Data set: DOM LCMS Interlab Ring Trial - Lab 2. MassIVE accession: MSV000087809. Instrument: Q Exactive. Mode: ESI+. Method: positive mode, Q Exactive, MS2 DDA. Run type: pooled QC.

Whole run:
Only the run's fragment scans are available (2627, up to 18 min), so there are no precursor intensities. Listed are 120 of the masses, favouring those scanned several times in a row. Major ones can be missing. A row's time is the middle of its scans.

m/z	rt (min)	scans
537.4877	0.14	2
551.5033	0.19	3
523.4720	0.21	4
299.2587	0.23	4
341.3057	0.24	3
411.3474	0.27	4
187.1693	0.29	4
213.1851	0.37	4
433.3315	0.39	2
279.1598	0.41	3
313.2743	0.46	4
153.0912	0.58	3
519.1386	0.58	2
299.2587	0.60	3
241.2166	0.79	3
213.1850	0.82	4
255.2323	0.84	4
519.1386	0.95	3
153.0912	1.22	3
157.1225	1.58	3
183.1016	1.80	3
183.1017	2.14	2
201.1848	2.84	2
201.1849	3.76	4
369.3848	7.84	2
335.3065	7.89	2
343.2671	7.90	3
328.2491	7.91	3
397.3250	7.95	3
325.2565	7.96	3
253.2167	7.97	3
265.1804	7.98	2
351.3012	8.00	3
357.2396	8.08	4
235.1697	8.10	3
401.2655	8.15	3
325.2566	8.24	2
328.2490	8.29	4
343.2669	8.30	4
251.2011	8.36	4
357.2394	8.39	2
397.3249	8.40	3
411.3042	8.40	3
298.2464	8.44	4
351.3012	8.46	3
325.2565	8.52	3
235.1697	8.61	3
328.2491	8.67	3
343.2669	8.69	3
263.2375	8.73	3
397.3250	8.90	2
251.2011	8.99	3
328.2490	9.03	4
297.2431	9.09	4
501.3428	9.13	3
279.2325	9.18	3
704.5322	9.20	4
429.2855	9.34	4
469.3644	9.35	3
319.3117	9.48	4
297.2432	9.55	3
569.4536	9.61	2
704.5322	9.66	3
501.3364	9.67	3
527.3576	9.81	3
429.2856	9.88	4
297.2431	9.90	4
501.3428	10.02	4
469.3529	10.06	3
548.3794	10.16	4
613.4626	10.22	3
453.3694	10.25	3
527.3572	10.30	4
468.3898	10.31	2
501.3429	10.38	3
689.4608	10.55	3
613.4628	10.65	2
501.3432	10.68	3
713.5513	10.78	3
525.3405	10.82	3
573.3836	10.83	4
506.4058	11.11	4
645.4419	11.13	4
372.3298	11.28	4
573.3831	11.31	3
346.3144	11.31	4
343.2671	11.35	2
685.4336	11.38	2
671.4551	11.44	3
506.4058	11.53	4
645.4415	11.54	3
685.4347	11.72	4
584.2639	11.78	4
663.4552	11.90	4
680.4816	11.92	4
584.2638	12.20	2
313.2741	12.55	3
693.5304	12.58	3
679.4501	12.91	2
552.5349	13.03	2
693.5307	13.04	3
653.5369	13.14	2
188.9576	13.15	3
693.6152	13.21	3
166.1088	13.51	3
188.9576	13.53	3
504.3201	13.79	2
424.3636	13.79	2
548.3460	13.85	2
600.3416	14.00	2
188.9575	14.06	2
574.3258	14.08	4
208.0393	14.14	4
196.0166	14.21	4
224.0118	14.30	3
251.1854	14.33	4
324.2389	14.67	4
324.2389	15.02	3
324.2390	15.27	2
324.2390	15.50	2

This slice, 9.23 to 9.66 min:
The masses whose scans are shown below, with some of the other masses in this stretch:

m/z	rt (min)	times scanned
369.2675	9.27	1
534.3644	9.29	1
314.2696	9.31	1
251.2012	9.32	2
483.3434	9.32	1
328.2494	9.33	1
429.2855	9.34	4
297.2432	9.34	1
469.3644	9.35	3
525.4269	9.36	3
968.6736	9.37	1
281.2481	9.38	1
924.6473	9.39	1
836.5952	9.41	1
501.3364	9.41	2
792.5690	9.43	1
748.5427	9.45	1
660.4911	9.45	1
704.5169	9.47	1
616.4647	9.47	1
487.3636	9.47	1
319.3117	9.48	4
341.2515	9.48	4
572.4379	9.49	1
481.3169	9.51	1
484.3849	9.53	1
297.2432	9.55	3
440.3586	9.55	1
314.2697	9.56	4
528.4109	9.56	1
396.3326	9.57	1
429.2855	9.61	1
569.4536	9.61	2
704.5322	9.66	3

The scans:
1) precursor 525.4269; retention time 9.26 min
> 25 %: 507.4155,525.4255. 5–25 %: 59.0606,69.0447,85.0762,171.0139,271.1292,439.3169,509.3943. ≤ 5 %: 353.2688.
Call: Formula C30H56N2O5 ([M+H]+), rings plus double bonds: 4. No structure assigned.

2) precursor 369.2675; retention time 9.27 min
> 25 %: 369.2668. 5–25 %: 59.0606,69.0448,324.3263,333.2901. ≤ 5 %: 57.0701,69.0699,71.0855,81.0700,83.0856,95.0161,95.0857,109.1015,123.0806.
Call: Losses from the precursor: HCl to 333.2901. Fragments with one fitting formula: 109.1015 C8H13+, 95.0857 C7H11+, 69.0448 C3H5N2+, 59.0606 C2H7N2+, 57.0701 C4H9+.

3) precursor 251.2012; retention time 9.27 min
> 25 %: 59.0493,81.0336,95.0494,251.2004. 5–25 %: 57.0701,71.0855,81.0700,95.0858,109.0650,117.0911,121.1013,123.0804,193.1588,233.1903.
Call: The ion is C16H27O2+.

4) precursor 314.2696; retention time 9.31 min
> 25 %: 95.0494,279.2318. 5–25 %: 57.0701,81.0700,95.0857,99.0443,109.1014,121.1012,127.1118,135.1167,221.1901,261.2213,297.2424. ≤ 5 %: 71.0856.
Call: C18H36NO3+; most likely C18H32O3 as [M+NH4]+. No structure assigned.
Chance of each structure for C18H32O3 [M+NH4]+:
CCCCCCCCCCC(=O)CCC(=O)CCC(C)=O (in silico), p=0.04
octadecane-3,6,9-trione, CCCCCCCCCC(=O)CCC(=O)CCC(=O)CC, p=0.03
15,15-dimethylhexadecane-2,5,13-trione, CC(=O)CCC(=O)CCCCCCCC(=O)CC(C)(C)C, p=0.03
not listed, p=0.90

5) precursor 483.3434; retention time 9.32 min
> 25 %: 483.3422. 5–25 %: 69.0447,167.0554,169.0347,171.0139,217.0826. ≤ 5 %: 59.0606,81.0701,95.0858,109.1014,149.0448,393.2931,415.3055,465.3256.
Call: Tentative composition C26H47N2O6+. This spectrum alone may not be enough to confirm it.
Chance of each structure for C26H43NO6 [M+NH4]+:
glycohyocholic acid, CC(CCC(=O)NCC(=O)O)C1CCC2C3C(O)C(O)C4CC(O)CCC4(C)C3CCC12C, p=0.08
CC(CCC(=O)NCC(=O)O)C1CCC2C3(O)CCC4CC(O)CCC4(C)C3CC(O)C12C, p=0.04
glycocholic acid, CC(CCC(=O)NCC(=O)O)C1CCC2C3C(O)CC4CC(O)CCC4(C)C3CC(O)C12C, p=0.03
not listed, p=0.85

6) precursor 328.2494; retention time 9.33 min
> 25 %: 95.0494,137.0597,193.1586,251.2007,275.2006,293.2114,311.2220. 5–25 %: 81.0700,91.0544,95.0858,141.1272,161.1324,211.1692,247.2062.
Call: C18H34NO4+; most likely C18H30O4 as [M+NH4]+. No structure assigned.

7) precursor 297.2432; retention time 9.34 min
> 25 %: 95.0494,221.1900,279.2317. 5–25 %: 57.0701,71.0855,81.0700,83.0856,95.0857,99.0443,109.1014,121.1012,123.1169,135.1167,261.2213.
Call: The ion is C18H33O3+.

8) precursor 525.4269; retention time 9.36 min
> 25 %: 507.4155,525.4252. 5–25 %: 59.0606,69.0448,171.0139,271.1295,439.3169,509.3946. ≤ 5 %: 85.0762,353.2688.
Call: Level 4: C30H56N2O5 | [M+H]+.

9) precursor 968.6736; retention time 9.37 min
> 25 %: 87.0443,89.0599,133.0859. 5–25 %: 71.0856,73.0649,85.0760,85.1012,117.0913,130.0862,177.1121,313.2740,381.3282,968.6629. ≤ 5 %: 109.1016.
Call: C46H98NO19+; most likely C46H94O19 as [M+NH4]+. No structure assigned.

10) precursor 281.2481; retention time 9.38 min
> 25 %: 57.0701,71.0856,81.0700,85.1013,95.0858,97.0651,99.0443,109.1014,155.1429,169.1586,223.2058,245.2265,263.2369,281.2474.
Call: The ion is C18H33O2+.
Chance of each structure for C18H32O2 [M+H]+:
octadec-9-ene-2,5-dione, CCCCCCCCC=CCCCC(=O)CCC(C)=O, p=0.06
not listed, p=0.94

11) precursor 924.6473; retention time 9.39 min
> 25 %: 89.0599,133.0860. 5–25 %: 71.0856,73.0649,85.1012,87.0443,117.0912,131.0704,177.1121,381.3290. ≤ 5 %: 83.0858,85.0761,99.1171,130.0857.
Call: Tentatively CCCCCCCCCCOCCOCCOCCOCCOCCOCCOCCOCCOCCOCCOCCOCCOCCOCCOCCOCCOCCO or a related isomer (C44H90O18, [M+NH4]+).
Chance of each structure for C44H90O18 [M+NH4]+:
CCCCCCCCCCOCCOCCOCCOCCOCCOCCOCCOCCOCCOCCOCCOCCOCCOCCOCCOCCOCCO, p=0.41
not listed, p=0.59

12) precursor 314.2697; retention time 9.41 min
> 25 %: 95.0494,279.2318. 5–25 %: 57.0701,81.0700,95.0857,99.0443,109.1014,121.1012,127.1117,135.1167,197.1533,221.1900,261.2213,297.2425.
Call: C18H36NO3+; most likely C18H32O3 as [M+NH4]+. No structure assigned.
Chance of each structure for C18H32O3 [M+NH4]+:
CCCCCCCCCCC(=O)CCC(=O)CCC(C)=O (in silico), p=0.04
octadecane-3,6,9-trione, CCCCCCCCCC(=O)CCC(=O)CCC(=O)CC, p=0.03
15,15-dimethylhexadecane-2,5,13-trione, CC(=O)CCC(=O)CCCCCCCC(=O)CC(C)(C)C, p=0.03
not listed, p=0.90

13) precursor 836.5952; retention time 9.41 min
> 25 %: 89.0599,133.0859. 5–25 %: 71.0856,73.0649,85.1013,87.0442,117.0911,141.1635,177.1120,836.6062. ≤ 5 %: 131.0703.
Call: C40H86NO16+; most likely C40H82O16 as [M+NH4]+. No structure assigned. Class: Organooxygen compounds.
Chance of each structure for C40H82O16 [M+NH4]+:
CCCCCCCCCCOCCOCCOCCOCCOCCOCCOCCOCCOCCOCCOCCOCCOCCOCCOCCO, p=0.48
not listed, p=0.52

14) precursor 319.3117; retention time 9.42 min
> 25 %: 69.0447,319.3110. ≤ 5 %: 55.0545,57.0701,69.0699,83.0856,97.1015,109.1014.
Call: Tentative composition C21H39N2+.

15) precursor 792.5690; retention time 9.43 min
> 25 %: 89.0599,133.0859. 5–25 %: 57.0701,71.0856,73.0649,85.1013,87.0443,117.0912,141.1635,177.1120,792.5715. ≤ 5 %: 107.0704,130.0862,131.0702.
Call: [M+NH4]+ of C38H78O15; probably CCCCCCCCCCOCCOCCOCCOCCOCCOCCOCCOCCOCCOCCOCCOCCOCCOCCO or a near isomer.

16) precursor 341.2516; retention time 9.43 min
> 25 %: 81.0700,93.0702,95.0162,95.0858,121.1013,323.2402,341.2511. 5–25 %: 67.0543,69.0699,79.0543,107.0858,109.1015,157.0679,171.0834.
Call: Losses from the precursor: H2O to 323.2402. Fragments with one fitting formula: 107.0858 C8H11+, 95.0858 C7H11+, 93.0702 C7H9+, 81.0700 C6H9+, 67.0543 C5H7+. Ranked ion formulas (unconfirmed): C20H37O2S+ 0.87.

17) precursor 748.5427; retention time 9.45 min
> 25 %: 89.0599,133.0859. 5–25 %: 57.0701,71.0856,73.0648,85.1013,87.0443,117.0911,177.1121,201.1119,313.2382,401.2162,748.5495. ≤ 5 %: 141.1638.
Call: Tentatively CCCCCCCCCCOCCOCCOCCOCCOCCOCCOCCOCCOCCOCCOCCOCCOCCO or a related isomer (C36H74O14, [M+NH4]+). Class: Organooxygen compounds.

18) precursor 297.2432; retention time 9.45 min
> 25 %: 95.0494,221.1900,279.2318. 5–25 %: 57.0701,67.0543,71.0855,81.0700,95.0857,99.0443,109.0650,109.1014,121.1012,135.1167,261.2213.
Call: The ion is C18H33O3+.

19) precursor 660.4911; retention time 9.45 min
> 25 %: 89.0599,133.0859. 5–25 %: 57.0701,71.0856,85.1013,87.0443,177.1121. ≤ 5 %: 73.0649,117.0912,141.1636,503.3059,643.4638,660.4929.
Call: Tentatively CCCCCCCCCCOCCOCCOCCOCCOCCOCCOCCOCCOCCOCCOCCO or a related isomer (C32H66O12, [M+NH4]+). Class: Organooxygen compounds.

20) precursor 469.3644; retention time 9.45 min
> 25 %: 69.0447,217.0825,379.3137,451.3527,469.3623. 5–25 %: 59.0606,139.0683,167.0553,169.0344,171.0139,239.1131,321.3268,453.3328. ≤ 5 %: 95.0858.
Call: Fragments with one fitting formula: 95.0858 C7H11+, 69.0447 C3H5N2+, 59.0606 C2H7N2+.

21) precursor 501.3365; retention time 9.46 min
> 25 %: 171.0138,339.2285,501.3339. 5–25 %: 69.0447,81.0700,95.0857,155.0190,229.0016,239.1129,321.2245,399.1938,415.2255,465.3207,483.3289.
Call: Fragments with one fitting formula: 95.0857 C7H11+, 81.0700 C6H9+, 69.0447 C3H5N2+. Ranked ion formulas (unconfirmed): C26H49N2O5S+ 0.61.

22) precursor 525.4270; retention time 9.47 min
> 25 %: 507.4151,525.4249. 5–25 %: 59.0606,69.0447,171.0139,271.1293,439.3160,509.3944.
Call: Fragments with one fitting formula: 69.0447 C3H5N2+, 59.0606 C2H7N2+.

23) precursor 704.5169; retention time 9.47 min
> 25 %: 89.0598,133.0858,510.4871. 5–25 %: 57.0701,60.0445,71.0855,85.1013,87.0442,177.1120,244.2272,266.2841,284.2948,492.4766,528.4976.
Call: Tentative composition C34H74NO13+. Class: Organooxygen compounds.

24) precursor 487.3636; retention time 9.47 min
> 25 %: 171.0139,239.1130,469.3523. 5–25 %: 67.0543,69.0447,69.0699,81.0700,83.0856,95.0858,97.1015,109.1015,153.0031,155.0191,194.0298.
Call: Losses from the precursor: H2O to 469.3523. Fragments with one fitting formula: 109.1015 C8H13+, 95.0858 C7H11+, 81.0700 C6H9+, 69.0699 C5H9+, 69.0447 C3H5N2+.

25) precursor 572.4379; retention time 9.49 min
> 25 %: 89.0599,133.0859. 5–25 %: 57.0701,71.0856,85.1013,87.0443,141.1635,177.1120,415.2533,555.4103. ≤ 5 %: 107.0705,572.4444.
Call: Tentatively CCCCCCCCCCOCCOCCOCCOCCOCCOCCOCCOCCOCCO or a related isomer (C28H58O10, [M+NH4]+). Class: Organooxygen compounds.

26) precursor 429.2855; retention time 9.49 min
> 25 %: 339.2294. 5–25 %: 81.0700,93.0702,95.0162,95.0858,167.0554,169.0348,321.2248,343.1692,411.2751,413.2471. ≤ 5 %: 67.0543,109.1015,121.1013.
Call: Losses from the precursor: H2O to 411.2751. Fragments with one fitting formula: 95.0858 C7H11+, 93.0702 C7H9+, 81.0700 C6H9+.

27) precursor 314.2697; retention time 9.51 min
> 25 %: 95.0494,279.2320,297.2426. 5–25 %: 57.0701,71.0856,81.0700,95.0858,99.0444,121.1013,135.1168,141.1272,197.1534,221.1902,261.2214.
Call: The ion is C18H36NO3+.

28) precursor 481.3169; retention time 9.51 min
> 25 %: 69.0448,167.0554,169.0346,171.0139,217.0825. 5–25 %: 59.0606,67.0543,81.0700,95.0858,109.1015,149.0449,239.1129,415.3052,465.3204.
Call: Fragments with one fitting formula: 149.0449 C5H9O5+, 95.0858 C7H11+, 81.0700 C6H9+, 69.0448 C3H5N2+, 59.0606 C2H7N2+.

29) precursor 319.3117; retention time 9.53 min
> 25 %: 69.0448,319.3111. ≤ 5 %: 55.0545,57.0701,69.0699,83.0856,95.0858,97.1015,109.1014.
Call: Tentative composition C21H39N2+.

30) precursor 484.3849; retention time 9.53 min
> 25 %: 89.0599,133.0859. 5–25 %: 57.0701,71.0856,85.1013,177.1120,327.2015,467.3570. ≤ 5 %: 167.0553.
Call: Tentatively CCCCCCCCCCOCCOCCOCCOCCOCCOCCOCCO or a related isomer (C24H50O8, [M+NH4]+). Class: Organooxygen compounds.

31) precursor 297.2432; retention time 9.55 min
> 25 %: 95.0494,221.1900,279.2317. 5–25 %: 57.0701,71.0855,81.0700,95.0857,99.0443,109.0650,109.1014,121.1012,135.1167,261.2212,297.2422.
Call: The ion is C18H33O3+.

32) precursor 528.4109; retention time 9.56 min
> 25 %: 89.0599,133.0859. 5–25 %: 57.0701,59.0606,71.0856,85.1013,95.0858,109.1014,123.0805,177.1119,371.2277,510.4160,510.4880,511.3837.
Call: Tentatively CCCCCCCCCCOCCOCCOCCOCCOCCOCCOCCOCCO or a related isomer (C26H54O9, [M+NH4]+). Class: Organooxygen compounds.

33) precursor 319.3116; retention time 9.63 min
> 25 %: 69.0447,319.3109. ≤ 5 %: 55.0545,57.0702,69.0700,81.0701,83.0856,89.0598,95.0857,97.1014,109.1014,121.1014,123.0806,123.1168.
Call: Tentative composition C21H39N2+.

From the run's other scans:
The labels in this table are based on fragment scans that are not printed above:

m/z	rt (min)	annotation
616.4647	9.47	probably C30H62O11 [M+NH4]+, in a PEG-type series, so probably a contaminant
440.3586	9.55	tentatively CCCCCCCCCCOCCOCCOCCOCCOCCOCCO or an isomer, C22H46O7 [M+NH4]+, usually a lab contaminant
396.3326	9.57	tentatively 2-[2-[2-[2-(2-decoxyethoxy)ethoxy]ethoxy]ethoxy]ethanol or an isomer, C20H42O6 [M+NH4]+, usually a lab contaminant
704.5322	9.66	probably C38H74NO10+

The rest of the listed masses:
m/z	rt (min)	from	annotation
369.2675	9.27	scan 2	unassigned
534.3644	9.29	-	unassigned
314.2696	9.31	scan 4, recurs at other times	probably C18H32O3 [M+NH4]+ (perhaps background, or a peak's tail)
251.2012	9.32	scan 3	C16H27O2+
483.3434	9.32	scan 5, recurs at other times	tentatively C26H47N2O6+ (perhaps background, or a peak's tail)
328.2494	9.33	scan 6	probably C18H30O4 [M+NH4]+
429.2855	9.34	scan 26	unassigned
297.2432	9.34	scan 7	C18H33O3+
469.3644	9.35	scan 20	unassigned
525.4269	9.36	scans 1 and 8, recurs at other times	probably C30H56N2O5 [M+H]+ (perhaps background, or a peak's tail)
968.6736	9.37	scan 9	probably C46H94O19 [M+NH4]+
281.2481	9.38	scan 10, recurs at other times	C18H33O2+ (perhaps background, or a peak's tail)
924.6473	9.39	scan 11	tentatively CCCCCCCCCCOCCOCCOCCOCCOCCOCCOCCOCCOCCOCCOCCOCCOCCOCCOCCOCCOCCO or an isomer, C44H90O18 [M+NH4]+, usually a lab contaminant
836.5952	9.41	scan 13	probably C40H82O16 [M+NH4]+, in a PEG-type series, so probably a contaminant
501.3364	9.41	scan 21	unassigned
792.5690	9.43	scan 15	likely CCCCCCCCCCOCCOCCOCCOCCOCCOCCOCCOCCOCCOCCOCCOCCOCCOCCO or an isomer, C38H78O15 [M+NH4]+, usually a lab contaminant
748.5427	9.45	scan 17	tentatively CCCCCCCCCCOCCOCCOCCOCCOCCOCCOCCOCCOCCOCCOCCOCCOCCO or an isomer, C36H74O14 [M+NH4]+, usually a lab contaminant
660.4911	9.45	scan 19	tentatively CCCCCCCCCCOCCOCCOCCOCCOCCOCCOCCOCCOCCOCCOCCO or an isomer, C32H66O12 [M+NH4]+, usually a lab contaminant
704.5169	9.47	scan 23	tentatively C34H74NO13+, in a PEG-type series, so probably a contaminant
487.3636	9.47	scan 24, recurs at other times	unassigned (perhaps background, or a peak's tail)
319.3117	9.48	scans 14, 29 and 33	tentatively C21H39N2+
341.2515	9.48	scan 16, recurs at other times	unassigned (perhaps background, or a peak's tail)
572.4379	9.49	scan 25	tentatively CCCCCCCCCCOCCOCCOCCOCCOCCOCCOCCOCCOCCO or an isomer, C28H58O10 [M+NH4]+, usually a lab contaminant
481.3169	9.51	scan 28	unassigned
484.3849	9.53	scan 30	tentatively CCCCCCCCCCOCCOCCOCCOCCOCCOCCOCCO or an isomer, C24H50O8 [M+NH4]+, usually a lab contaminant
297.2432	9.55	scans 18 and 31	C18H33O3+
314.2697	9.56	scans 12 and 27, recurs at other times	probably C18H32O3 [M+NH4]+ (perhaps background, or a peak's tail)
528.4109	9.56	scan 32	tentatively CCCCCCCCCCOCCOCCOCCOCCOCCOCCOCCOCCO or an isomer, C26H54O9 [M+NH4]+, usually a lab contaminant
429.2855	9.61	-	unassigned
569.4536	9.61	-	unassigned